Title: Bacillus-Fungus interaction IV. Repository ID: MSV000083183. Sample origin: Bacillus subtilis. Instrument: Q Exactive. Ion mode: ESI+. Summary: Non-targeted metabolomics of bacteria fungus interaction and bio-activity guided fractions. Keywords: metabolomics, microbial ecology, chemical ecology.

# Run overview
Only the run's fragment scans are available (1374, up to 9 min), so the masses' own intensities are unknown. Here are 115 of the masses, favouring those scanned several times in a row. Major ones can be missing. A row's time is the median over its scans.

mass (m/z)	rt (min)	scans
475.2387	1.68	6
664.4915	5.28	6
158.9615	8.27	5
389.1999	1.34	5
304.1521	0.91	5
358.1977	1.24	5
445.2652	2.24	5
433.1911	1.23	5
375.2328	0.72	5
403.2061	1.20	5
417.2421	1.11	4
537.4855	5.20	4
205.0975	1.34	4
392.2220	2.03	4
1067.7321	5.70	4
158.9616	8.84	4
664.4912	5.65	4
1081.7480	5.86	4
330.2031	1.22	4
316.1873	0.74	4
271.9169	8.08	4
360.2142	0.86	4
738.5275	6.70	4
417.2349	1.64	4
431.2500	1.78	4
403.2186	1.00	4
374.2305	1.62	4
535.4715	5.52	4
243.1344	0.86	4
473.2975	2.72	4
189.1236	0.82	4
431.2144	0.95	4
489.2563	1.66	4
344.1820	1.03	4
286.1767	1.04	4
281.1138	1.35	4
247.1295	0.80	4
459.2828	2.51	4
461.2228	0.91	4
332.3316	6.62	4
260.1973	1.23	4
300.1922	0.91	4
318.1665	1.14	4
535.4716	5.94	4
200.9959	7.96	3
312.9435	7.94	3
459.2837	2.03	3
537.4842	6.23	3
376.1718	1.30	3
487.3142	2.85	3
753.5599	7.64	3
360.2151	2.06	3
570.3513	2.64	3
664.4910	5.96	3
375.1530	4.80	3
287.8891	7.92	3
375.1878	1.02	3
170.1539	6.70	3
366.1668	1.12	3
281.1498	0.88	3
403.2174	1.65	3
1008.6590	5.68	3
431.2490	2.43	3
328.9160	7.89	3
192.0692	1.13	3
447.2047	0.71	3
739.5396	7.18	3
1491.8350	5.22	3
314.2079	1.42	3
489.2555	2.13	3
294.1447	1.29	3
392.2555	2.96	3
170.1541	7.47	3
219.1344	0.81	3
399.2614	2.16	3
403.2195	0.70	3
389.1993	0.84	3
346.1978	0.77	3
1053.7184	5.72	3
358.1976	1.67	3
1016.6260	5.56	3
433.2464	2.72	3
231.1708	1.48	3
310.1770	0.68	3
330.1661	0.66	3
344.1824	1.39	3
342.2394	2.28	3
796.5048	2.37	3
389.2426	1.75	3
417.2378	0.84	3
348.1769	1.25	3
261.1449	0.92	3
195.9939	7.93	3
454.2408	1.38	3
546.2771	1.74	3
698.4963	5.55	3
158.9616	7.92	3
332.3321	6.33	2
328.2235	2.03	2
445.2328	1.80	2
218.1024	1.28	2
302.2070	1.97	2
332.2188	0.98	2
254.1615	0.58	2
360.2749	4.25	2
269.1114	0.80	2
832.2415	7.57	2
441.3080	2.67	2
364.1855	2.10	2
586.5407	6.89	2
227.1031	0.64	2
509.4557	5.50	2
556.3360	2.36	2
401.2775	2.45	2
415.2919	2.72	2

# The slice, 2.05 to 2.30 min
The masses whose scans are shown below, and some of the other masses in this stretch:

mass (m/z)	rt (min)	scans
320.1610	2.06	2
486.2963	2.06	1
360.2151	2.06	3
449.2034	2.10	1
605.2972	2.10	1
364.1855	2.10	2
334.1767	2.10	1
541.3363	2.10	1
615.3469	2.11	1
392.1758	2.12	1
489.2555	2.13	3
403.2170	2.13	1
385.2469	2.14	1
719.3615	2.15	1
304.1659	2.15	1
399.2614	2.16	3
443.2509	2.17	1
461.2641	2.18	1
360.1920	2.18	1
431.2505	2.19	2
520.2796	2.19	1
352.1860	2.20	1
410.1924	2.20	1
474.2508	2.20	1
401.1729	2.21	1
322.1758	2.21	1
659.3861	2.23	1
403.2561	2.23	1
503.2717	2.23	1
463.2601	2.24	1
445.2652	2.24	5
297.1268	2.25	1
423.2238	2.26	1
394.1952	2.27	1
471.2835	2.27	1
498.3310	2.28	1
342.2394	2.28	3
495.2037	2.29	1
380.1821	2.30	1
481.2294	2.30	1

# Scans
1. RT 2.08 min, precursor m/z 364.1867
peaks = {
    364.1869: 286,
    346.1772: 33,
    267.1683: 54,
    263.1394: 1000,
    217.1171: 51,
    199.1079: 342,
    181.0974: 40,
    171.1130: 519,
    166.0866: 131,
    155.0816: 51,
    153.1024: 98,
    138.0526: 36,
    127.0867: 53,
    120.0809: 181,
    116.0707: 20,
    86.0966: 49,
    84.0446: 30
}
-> [M+H]+ of C18H25N3O5; probably Thr-Pro-Phe, CC(O)C(N)C(=O)N1CCCC1C(=O)NC(Cc1ccccc1)C(=O)O or a near isomer. (p = 0.76). Class: Polypeptides.
Assigned peaks:
- 86.0966 C5H12N+
- 120.0809 C8H10N+
- 127.0867 C6H11N2O+
- 153.1024 C8H13N2O+
- 155.0816 C7H11N2O2+
- 166.0866 C9H12NO2+
- 171.1130 C8H15N2O2+
- 199.1079 C9H15N2O3+
- 263.1394 C14H19N2O3+
- 364.1869 precursor

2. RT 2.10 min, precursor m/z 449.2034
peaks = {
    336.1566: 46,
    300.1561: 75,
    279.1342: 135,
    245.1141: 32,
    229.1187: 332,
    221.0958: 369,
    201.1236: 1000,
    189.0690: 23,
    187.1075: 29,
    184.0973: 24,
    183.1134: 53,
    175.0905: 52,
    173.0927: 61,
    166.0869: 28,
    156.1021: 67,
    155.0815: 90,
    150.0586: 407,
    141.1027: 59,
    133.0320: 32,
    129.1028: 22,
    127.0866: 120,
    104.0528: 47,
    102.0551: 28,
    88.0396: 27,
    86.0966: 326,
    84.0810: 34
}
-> Small ions: 173.0927 C7H13N2O3+, 156.1021 C8H14NO2+, 155.0815 C7H11N2O2+, 141.1027 C7H13N2O+, 127.0866 C6H11N2O+, 86.0966 C5H12N+. Often a marker: 86.0966 (leucine or isoleucine immonium); isomers are possible.

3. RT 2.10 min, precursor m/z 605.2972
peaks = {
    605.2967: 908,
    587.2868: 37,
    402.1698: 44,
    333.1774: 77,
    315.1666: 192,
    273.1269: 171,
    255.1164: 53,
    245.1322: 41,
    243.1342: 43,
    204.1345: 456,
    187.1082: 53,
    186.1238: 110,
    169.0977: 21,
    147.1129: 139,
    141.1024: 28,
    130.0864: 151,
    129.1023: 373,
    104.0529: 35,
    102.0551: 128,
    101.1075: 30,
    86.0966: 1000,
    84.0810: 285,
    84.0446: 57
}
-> Ion C25H45N6O9S+, likely [M+H]+ of C25H44N6O9S; structure open. (p = 0.81). Class: Polypeptides.
Assigned peaks:
- 84.0446 C4H6NO+
- 84.0810 C5H10N+
- 86.0966 C5H12N+
- 102.0551 C4H8NO2+
- 129.1023 C6H13N2O+
- 130.0864 C6H12NO2+
- 147.1129 C6H15N2O2+
- 186.1238 C8H16N3O2+
- 187.1082 C8H15N2O3+
- 204.1345 C8H18N3O3+
- 243.1342 C11H19N2O4+
- 333.1774 C13H25N4O6+
- 402.1698 C17H28N3O6S+
- 605.2967 precursor

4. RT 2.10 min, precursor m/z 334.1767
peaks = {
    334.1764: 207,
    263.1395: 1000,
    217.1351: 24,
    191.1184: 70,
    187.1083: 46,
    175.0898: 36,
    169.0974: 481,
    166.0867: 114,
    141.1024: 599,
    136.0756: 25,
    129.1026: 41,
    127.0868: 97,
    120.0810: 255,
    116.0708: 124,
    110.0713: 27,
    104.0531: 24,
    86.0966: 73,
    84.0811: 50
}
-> [M+H]+ of C17H23N3O4; probably Ala-Pro-Phe, CC(N)C(=O)N1CCCC1C(=O)NC(Cc1ccccc1)C(=O)O or a near isomer. (p = 0.74).
Assigned peaks:
- 84.0811 C5H10N+
- 86.0966 C5H12N+
- 116.0708 C5H10NO2+
- 120.0810 C8H10N+
- 127.0868 C6H11N2O+
- 129.1026 C6H13N2O+
- 141.1024 C7H13N2O+
- 166.0867 C9H12NO2+
- 169.0974 C8H13N2O2+
- 187.1083 C8H15N2O3+
- 191.1184 C11H15N2O+
- 263.1395 C14H19N2O3+ loss of C3H5NO
- 334.1764 precursor

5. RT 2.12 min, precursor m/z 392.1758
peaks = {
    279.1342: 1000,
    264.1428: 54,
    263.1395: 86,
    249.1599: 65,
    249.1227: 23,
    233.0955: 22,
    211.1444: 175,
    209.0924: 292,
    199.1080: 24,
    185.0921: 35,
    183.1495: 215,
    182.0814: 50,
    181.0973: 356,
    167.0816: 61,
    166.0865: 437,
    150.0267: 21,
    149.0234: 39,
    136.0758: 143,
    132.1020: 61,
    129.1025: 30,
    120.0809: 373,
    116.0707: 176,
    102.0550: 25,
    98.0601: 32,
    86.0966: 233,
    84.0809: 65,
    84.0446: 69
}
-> Small ions: 167.0816 C8H11N2O2+, 136.0758 C8H10NO+, 132.1020 C6H14NO2+, 120.0809 C8H10N+, 116.0707 C5H10NO2+, 86.0966 C5H12N+, 84.0809 C5H10N+, 84.0446 C4H6NO+. Often a marker: 120.0809 (phenylalanine immonium), 86.0966 (leucine or isoleucine immonium); isomers are possible.

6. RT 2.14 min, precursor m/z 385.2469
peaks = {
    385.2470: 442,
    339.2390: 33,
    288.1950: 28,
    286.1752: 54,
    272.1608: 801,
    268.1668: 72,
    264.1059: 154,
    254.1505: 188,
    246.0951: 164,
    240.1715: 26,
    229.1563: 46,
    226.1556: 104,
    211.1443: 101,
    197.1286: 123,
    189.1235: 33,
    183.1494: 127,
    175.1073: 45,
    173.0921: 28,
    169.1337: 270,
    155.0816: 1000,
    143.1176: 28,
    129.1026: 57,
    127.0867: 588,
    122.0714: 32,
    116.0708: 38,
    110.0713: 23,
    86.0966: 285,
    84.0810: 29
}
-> Ion C18H33N4O5+, likely [M+H]+ of C18H32N4O5; structure open. (p = 0.75). Class: Polypeptides.
Assigned peaks:
- 86.0966 C5H12N+
- 127.0867 C6H11N2O+
- 129.1026 C6H13N2O+
- 155.0816 C7H11N2O2+
- 169.1337 C9H17N2O+
- 175.1073 C7H15N2O3+
- 183.1494 C10H19N2O+
- 197.1286 C10H17N2O2+
- 211.1443 C11H19N2O2+
- 226.1556 C11H20N3O2+
- 254.1505 C12H20N3O3+
- 268.1668 C13H22N3O3+
- 272.1608 C12H22N3O4+
- 385.2470 precursor

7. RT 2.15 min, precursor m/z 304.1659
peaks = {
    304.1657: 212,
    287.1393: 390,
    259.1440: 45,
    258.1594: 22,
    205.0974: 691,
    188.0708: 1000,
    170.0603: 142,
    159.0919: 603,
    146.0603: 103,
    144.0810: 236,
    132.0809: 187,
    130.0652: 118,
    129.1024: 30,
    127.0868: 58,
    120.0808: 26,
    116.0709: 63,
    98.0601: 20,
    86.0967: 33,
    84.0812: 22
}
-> [M+H]+ of C16H21N3O3; probably Val-trp, CC(C)C(N)C(=O)NC(Cc1c[nH]c2ccccc12)C(=O)O or a near isomer. (p = 0.75). Class: Carboxylic acids and derivatives.
Candidates for C16H21N3O3 [M+H]+, with the chance of each:
- Val-trp, CC(C)C(N)C(=O)NC(Cc1c[nH]c2ccccc12)C(=O)O: 25%
- tryptophylvaline, CC(C)C(NC(=O)C(N)Cc1c[nH]c2ccccc12)C(=O)O: 9%
- something else: 66%
Assigned peaks:
- 116.0709 C5H10NO2+
- 127.0868 C6H11N2O+
- 130.0652 C9H8N+
- 132.0809 C9H10N+
- 144.0810 C10H10N+
- 146.0603 C9H8NO+
- 159.0919 C10H11N2+
- 170.0603 C11H8NO+
- 188.0708 C11H10NO2+
- 205.0974 C11H13N2O2+ loss of C5H9NO
- 259.1440 C15H19N2O2+ loss of CH3NO
- 287.1393 C16H19N2O3+ loss of NH3
- 304.1657 precursor

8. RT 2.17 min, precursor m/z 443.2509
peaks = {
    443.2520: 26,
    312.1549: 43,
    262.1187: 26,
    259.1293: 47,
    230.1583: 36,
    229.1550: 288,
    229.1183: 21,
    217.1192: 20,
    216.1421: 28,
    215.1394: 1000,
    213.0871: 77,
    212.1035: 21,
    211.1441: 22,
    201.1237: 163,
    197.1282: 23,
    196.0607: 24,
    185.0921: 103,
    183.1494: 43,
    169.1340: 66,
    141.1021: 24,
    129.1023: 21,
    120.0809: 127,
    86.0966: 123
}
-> Ion C20H35N4O7+, likely [M+H]+ of C20H34N4O7; structure open. (p = 0.85).
Assigned peaks:
- 86.0966 C5H12N+
- 120.0809 C8H10N+
- 169.1340 C9H17N2O+
- 183.1494 C10H19N2O+
- 185.0921 C8H13N2O3+
- 201.1237 C9H17N2O3+
- 213.0871 C9H13N2O4+
- 215.1394 C10H19N2O3+
- 229.1550 C11H21N2O3+
- 259.1293 C11H19N2O5+
- 312.1549 C14H22N3O5+
- 443.2520 precursor

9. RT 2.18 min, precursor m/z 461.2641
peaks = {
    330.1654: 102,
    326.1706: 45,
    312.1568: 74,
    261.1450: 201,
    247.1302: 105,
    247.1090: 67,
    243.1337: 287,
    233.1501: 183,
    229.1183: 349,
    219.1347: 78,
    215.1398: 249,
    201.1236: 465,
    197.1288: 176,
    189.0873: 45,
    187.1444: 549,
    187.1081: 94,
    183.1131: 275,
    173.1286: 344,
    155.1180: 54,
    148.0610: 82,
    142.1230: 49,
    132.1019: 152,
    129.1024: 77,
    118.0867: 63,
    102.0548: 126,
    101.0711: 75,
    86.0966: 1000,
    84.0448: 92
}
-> Ranked ion formulas (unconfirmed): C25H37N2O6+ 0.41. Small ions: 173.1286 C8H17N2O2+, 155.1180 C8H15N2O+, 132.1019 C6H14NO2+, 129.1024 C6H13N2O+, 118.0867 C5H12NO2+, 102.0548 C4H8NO2+, 101.0711 C4H9N2O+, 86.0966 C5H12N+, 84.0448 C4H6NO+. Often a marker: 86.0966 (leucine or isoleucine immonium); isomers are possible.

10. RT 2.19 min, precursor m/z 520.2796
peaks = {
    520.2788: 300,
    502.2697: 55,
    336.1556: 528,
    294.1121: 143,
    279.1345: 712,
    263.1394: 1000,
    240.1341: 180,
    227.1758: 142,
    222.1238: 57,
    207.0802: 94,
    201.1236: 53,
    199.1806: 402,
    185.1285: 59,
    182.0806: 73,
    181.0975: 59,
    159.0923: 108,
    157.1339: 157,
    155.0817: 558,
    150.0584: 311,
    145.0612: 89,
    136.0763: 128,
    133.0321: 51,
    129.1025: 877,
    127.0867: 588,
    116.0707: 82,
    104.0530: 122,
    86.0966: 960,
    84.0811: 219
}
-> Ranked ion formulas (unconfirmed): C30H38N3O5+ 0.09. Small ions: 159.0923 C10H11N2+, 157.1339 C8H17N2O+, 155.0817 C7H11N2O2+, 145.0612 C5H9N2O3+, 136.0763 C8H10NO+, 129.1025 C6H13N2O+, 127.0867 C6H11N2O+, 116.0707 C5H10NO2+, 86.0966 C5H12N+, 84.0811 C5H10N+. Often a marker: 86.0966 (leucine or isoleucine immonium), 84.0811 (lysine or pipecolate immonium); isomers are possible.

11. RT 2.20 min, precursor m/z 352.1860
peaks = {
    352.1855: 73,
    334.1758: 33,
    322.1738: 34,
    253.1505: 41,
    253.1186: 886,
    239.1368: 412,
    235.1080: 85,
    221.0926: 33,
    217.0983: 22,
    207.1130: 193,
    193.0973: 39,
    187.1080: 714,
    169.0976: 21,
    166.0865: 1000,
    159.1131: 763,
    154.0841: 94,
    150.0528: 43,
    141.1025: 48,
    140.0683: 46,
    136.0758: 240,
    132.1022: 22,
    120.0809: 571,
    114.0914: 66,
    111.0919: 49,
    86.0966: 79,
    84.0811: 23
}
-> [M+H]+ of C17H25N3O5; a weak lead is Val-Ser-Phe, CC(C)C(N)C(=O)NC(CO)C(=O)NC(Cc1ccccc1)C(=O)O or something close to it. (p = 0.64). Class: Polypeptides.
Assigned peaks:
- 86.0966 C5H12N+
- 111.0919 C6H11N2+
- 114.0914 C6H12NO+
- 120.0809 C8H10N+
- 136.0758 C8H10NO+
- 141.1025 C7H13N2O+
- 159.1131 C7H15N2O2+
- 166.0865 C9H12NO2+
- 187.1080 C8H15N2O3+
- 207.1130 C11H15N2O2+
- 235.1080 C12H15N2O3+
- 253.1186 C12H17N2O4+ loss of C5H9NO
- 352.1855 precursor

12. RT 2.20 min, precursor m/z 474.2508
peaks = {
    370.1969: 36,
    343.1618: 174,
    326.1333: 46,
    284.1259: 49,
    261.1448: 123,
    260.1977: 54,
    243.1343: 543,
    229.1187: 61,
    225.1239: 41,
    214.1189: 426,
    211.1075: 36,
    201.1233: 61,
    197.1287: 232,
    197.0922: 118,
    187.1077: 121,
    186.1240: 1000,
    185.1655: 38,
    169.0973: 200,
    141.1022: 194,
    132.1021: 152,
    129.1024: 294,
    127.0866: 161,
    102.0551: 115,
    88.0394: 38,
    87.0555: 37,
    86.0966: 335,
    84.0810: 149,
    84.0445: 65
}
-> Small ions: 169.0973 C8H13N2O2+, 141.1022 C7H13N2O+, 132.1021 C6H14NO2+, 129.1024 C6H13N2O+, 127.0866 C6H11N2O+, 102.0551 C4H8NO2+, 86.0966 C5H12N+, 84.0810 C5H10N+, 84.0445 C4H6NO+. Often a marker: 86.0966 (leucine or isoleucine immonium); isomers are possible.

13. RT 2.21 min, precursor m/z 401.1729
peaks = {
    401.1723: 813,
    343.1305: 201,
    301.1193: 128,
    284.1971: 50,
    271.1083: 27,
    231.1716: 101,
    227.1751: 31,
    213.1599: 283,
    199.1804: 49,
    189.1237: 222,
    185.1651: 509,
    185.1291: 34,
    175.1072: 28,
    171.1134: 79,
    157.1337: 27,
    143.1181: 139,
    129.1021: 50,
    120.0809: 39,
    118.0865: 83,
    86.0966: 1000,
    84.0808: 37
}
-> Reads as metal adduct ion. (p = 0.52)

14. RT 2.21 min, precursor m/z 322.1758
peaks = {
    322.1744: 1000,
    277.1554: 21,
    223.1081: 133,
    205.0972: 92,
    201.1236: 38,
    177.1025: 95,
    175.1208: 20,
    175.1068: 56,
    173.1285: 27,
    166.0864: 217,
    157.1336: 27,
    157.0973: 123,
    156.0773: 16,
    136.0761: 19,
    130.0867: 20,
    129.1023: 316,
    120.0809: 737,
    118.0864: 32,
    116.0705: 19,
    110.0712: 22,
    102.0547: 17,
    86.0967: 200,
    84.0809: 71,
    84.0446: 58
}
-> Ranked ion formulas (unconfirmed): C16H24N3O4+ 0.14. Small ions: 157.0973 C7H13N2O2+, 129.1023 C6H13N2O+, 120.0809 C8H10N+, 86.0967 C5H12N+, 84.0809 C5H10N+, 84.0446 C4H6NO+. Often a marker: 120.0809 (phenylalanine immonium), 86.0967 (leucine or isoleucine immonium); isomers are possible.

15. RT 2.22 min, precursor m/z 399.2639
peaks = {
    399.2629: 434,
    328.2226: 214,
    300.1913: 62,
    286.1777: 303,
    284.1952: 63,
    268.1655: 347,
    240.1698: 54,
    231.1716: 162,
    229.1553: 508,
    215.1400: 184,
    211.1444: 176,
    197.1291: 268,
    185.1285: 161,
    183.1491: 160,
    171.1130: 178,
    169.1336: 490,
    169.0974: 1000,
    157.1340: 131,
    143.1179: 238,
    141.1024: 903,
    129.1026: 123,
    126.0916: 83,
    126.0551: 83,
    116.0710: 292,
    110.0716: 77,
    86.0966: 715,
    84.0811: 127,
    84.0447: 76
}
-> Ranked ion formulas (unconfirmed): C24H35N2O3+ 0.12. Small ions: 171.1130 C8H15N2O2+, 169.1336 C9H17N2O+, 169.0974 C8H13N2O2+, 157.1340 C8H17N2O+, 143.1179 C7H15N2O+, 141.1024 C7H13N2O+, 129.1026 C6H13N2O+, 126.0916 C7H12NO+, 126.0551 C6H8NO2+, 116.0710 C5H10NO2+, 110.0716 C5H8N3+, 86.0966 C5H12N+, 84.0811 C5H10N+, 84.0447 C4H6NO+. Often a marker: 86.0966 (leucine or isoleucine immonium); isomers are possible.

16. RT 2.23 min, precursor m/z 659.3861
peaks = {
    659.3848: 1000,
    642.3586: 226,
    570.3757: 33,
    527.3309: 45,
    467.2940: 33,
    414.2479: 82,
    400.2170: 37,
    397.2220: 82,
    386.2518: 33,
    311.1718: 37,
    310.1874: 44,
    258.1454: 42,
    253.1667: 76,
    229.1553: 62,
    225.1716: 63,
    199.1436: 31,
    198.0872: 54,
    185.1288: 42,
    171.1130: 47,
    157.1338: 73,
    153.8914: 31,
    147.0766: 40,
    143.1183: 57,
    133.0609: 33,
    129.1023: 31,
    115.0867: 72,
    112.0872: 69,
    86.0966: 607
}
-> Ion C27H51N10O9+, likely [M+H]+ of C27H50N10O9; structure open. (p = 0.81).
Assigned peaks:
- 86.0966 C5H12N+
- 112.0872 C5H10N3+
- 115.0867 C5H11N2O+
- 129.1023 C6H13N2O+
- 133.0609 C4H9N2O3+
- 143.1183 C7H15N2O+
- 147.0766 C5H11N2O3+
- 157.1338 C8H17N2O+
- 171.1130 C8H15N2O2+
- 185.1288 C9H17N2O2+
- 198.0872 C8H12N3O3+
- 199.1436 C10H19N2O2+
- 225.1716 C11H21N4O+
- 229.1553 C11H21N2O3+
- 253.1667 C12H21N4O2+
- 258.1454 C11H20N3O4+
- 467.2940 C17H39N8O7+
- 527.3309 C23H43N8O6+
- 642.3586 C27H48N9O9+ loss of NH3
- 659.3848 precursor

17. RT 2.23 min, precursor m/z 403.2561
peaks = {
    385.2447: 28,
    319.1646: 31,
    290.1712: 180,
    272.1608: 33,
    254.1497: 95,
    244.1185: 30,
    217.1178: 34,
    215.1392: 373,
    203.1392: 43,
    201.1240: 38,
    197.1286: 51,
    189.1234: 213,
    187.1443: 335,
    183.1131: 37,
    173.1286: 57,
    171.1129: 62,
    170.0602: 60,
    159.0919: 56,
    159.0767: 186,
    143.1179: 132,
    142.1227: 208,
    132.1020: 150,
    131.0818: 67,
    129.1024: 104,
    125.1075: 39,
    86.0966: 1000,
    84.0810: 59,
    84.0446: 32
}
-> Ion C18H35N4O6+, likely [M+H]+ of C18H34N4O6; structure open. (p = 0.97). Class: Polypeptides.
Assigned peaks:
- 84.0810 C5H10N+
- 86.0966 C5H12N+
- 129.1024 C6H13N2O+
- 131.0818 C5H11N2O2+
- 132.1020 C6H14NO2+
- 142.1227 C8H16NO+
- 143.1179 C7H15N2O+
- 159.0767 C6H11N2O3+
- 159.0919 C10H11N2+
- 170.0602 C11H8NO+
- 171.1129 C8H15N2O2+
- 173.1286 C8H17N2O2+
- 187.1443 C9H19N2O2+
- 189.1234 C8H17N2O3+
- 197.1286 C10H17N2O2+
- 203.1392 C9H19N2O3+
- 215.1392 C10H19N2O3+
- 254.1497 C12H20N3O3+
- 290.1712 C12H24N3O5+

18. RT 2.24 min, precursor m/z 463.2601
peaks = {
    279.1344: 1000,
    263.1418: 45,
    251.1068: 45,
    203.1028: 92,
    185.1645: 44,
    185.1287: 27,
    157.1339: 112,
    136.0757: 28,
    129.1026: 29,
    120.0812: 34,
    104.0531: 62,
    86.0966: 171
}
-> Ranked ion formulas (unconfirmed): C28H35N2O4+ 0.52. Top candidate: [M+H]+ of C28H34N2O4. Assuming C28H35N2O4+: assigned product ions: 279.1344 C14H19N2O4+, 251.1068 C17H15O2+, 203.1028 C8H15N2O4+, 185.1645 C10H21N2O+, 157.1339 C8H17N2O+, 86.0966 C5H12N+.

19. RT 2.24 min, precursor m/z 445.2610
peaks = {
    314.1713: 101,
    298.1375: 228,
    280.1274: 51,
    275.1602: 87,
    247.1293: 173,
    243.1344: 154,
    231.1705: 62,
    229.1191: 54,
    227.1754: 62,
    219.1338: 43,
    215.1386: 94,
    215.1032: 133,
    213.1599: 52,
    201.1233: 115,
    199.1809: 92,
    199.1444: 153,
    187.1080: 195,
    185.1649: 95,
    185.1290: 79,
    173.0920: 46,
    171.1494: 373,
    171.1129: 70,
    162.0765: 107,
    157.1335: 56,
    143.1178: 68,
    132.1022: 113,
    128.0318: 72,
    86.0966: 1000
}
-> Small ions: 171.1494 C9H19N2O+, 171.1129 C8H15N2O2+, 162.0765 C6H12NO4+, 157.1335 C8H17N2O+, 143.1178 C7H15N2O+, 132.1022 C6H14NO2+, 86.0966 C5H12N+. Often a marker: 86.0966 (leucine or isoleucine immonium); isomers are possible.

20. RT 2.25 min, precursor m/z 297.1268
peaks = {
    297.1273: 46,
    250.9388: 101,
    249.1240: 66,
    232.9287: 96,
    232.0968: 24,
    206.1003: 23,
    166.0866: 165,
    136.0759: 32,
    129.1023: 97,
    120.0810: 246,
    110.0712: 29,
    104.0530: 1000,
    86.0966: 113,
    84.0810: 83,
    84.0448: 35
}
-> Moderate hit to H-Met-Phe-OH, C(Cc1ccccc1)(NC(=O)C(N)CCSC)C(=O)O; C14H20N2O3S as [M+H]+. The formula is firmer than the structure. Class: Organic acids and derivatives > Carboxylic acids and derivatives.
Assigned peaks:
- 84.0448 C4H6NO+
- 84.0810 C5H10N+
- 86.0966 C5H12N+
- 104.0530 C4H10NS+
- 120.0810 C8H10N+
- 166.0866 C9H12NO2+
- 206.1003 C12H16NS+ loss of C2H5NO3
- 232.0968 C13H14NO3+
- 249.1240 C13H17N2O3+ loss of CH4S
- 297.1273 precursor

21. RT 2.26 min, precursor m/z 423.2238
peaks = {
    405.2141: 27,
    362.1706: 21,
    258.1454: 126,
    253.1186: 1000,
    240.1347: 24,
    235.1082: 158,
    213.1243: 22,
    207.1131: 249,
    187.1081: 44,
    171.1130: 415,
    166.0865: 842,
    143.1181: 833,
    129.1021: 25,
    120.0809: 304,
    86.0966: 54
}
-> Ion C20H31N4O6+, likely [M+H]+ of C20H30N4O6; structure open. A better scan would help confirm this. (p = 0.78).
Candidates for C20H30N4O6 [M+H]+, with the chance of each:
- CC(C)CC(NC(=O)CN)C(=O)NC(CO)C(=O)NC(Cc1ccccc1)C(=O)O (in silico): 9%
- CCC(C)C(NC(=O)CN)C(=O)NC(CO)C(=O)NC(Cc1ccccc1)C(=O)O (in silico): 4%
- something else: 87%
Assigned peaks:
- 86.0966 C5H12N+
- 120.0809 C8H10N+
- 143.1181 C7H15N2O+
- 166.0865 C9H12NO2+
- 171.1130 C8H15N2O2+
- 187.1081 C8H15N2O3+
- 207.1131 C11H15N2O2+
- 235.1082 C12H15N2O3+
- 253.1186 C12H17N2O4+
- 258.1454 C11H20N3O4+

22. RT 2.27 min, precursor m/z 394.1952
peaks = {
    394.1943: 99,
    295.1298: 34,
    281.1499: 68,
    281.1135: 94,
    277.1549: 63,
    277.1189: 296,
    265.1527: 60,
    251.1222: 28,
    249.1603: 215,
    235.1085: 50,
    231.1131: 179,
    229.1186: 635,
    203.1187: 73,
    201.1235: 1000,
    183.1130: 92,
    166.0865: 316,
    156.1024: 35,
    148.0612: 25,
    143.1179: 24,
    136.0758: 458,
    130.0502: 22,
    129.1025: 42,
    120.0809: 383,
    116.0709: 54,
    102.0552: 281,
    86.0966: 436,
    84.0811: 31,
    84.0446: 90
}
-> Ranked ion formulas (unconfirmed): C17H29N3NaO6+ 0.14. Small ions: 136.0758 C8H10NO+, 120.0809 C8H10N+, 116.0709 C5H10NO2+, 102.0552 C4H8NO2+, 86.0966 C5H12N+, 84.0446 C4H6NO+. Often a marker: 136.0758 (tyrosine immonium), 120.0809 (phenylalanine immonium), 86.0966 (leucine or isoleucine immonium); isomers are possible.

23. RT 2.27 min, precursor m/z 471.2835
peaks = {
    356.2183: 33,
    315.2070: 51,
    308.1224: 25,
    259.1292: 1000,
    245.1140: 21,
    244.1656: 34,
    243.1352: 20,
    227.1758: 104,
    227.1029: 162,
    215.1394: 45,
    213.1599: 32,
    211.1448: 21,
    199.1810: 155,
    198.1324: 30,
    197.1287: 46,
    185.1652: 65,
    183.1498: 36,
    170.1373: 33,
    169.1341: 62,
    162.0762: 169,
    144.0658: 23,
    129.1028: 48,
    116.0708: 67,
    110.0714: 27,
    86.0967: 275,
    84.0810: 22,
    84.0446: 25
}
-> Best ion formula, uncertain: C22H39N4O7+. (p = 0.58).
Assigned peaks:
- 86.0967 C5H12N+
- 116.0708 C5H10NO2+
- 129.1028 C6H13N2O+
- 162.0762 C6H12NO4+
- 169.1341 C9H17N2O+
- 185.1652 C10H21N2O+
- 197.1287 C10H17N2O2+
- 199.1810 C11H23N2O+
- 215.1394 C10H19N2O3+
- 227.1029 C10H15N2O4+
- 227.1758 C12H23N2O2+
- 259.1292 C11H19N2O5+
- 315.2070 C19H27N2O2+

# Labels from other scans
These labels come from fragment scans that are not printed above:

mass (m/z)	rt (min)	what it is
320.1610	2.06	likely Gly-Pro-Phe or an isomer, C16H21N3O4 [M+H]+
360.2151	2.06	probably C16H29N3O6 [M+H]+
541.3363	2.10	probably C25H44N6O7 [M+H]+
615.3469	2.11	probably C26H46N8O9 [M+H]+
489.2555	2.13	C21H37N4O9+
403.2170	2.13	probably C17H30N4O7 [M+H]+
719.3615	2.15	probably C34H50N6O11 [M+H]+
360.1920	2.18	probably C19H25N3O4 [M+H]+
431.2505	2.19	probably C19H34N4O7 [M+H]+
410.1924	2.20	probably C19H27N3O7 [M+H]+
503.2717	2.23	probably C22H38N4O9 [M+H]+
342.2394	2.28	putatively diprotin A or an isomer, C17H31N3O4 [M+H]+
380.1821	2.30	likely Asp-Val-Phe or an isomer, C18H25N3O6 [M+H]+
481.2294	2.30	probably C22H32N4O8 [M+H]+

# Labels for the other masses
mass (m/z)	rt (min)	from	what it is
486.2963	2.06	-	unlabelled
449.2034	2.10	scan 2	unlabelled
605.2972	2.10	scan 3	probably C25H44N6O9S [M+H]+
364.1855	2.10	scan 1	likely Thr-Pro-Phe or an isomer, C18H25N3O5 [M+H]+
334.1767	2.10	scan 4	likely Ala-Pro-Phe or an isomer, C17H23N3O4 [M+H]+
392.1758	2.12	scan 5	unlabelled
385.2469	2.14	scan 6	probably C18H32N4O5 [M+H]+
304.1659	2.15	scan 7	likely Val-trp or an isomer, C16H21N3O3 [M+H]+
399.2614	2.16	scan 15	unlabelled
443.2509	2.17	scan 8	probably C20H34N4O7 [M+H]+
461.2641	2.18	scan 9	unlabelled
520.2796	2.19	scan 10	unlabelled
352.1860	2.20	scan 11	tentatively Val-Ser-Phe or an isomer, C17H25N3O5 [M+H]+
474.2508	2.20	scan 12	unlabelled
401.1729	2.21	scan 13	probably a metal adduct ion
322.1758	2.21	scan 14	unlabelled
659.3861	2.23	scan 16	probably C27H50N10O9 [M+H]+
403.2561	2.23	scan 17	probably C18H34N4O6 [M+H]+
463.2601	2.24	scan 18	unlabelled
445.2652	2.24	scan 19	unlabelled
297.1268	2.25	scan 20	tentatively H-Met-Phe-OH or an isomer, C14H20N2O3S [M+H]+
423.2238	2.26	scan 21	probably C20H30N4O6 [M+H]+
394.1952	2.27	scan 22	unlabelled
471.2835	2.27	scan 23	tentatively C22H39N4O7+
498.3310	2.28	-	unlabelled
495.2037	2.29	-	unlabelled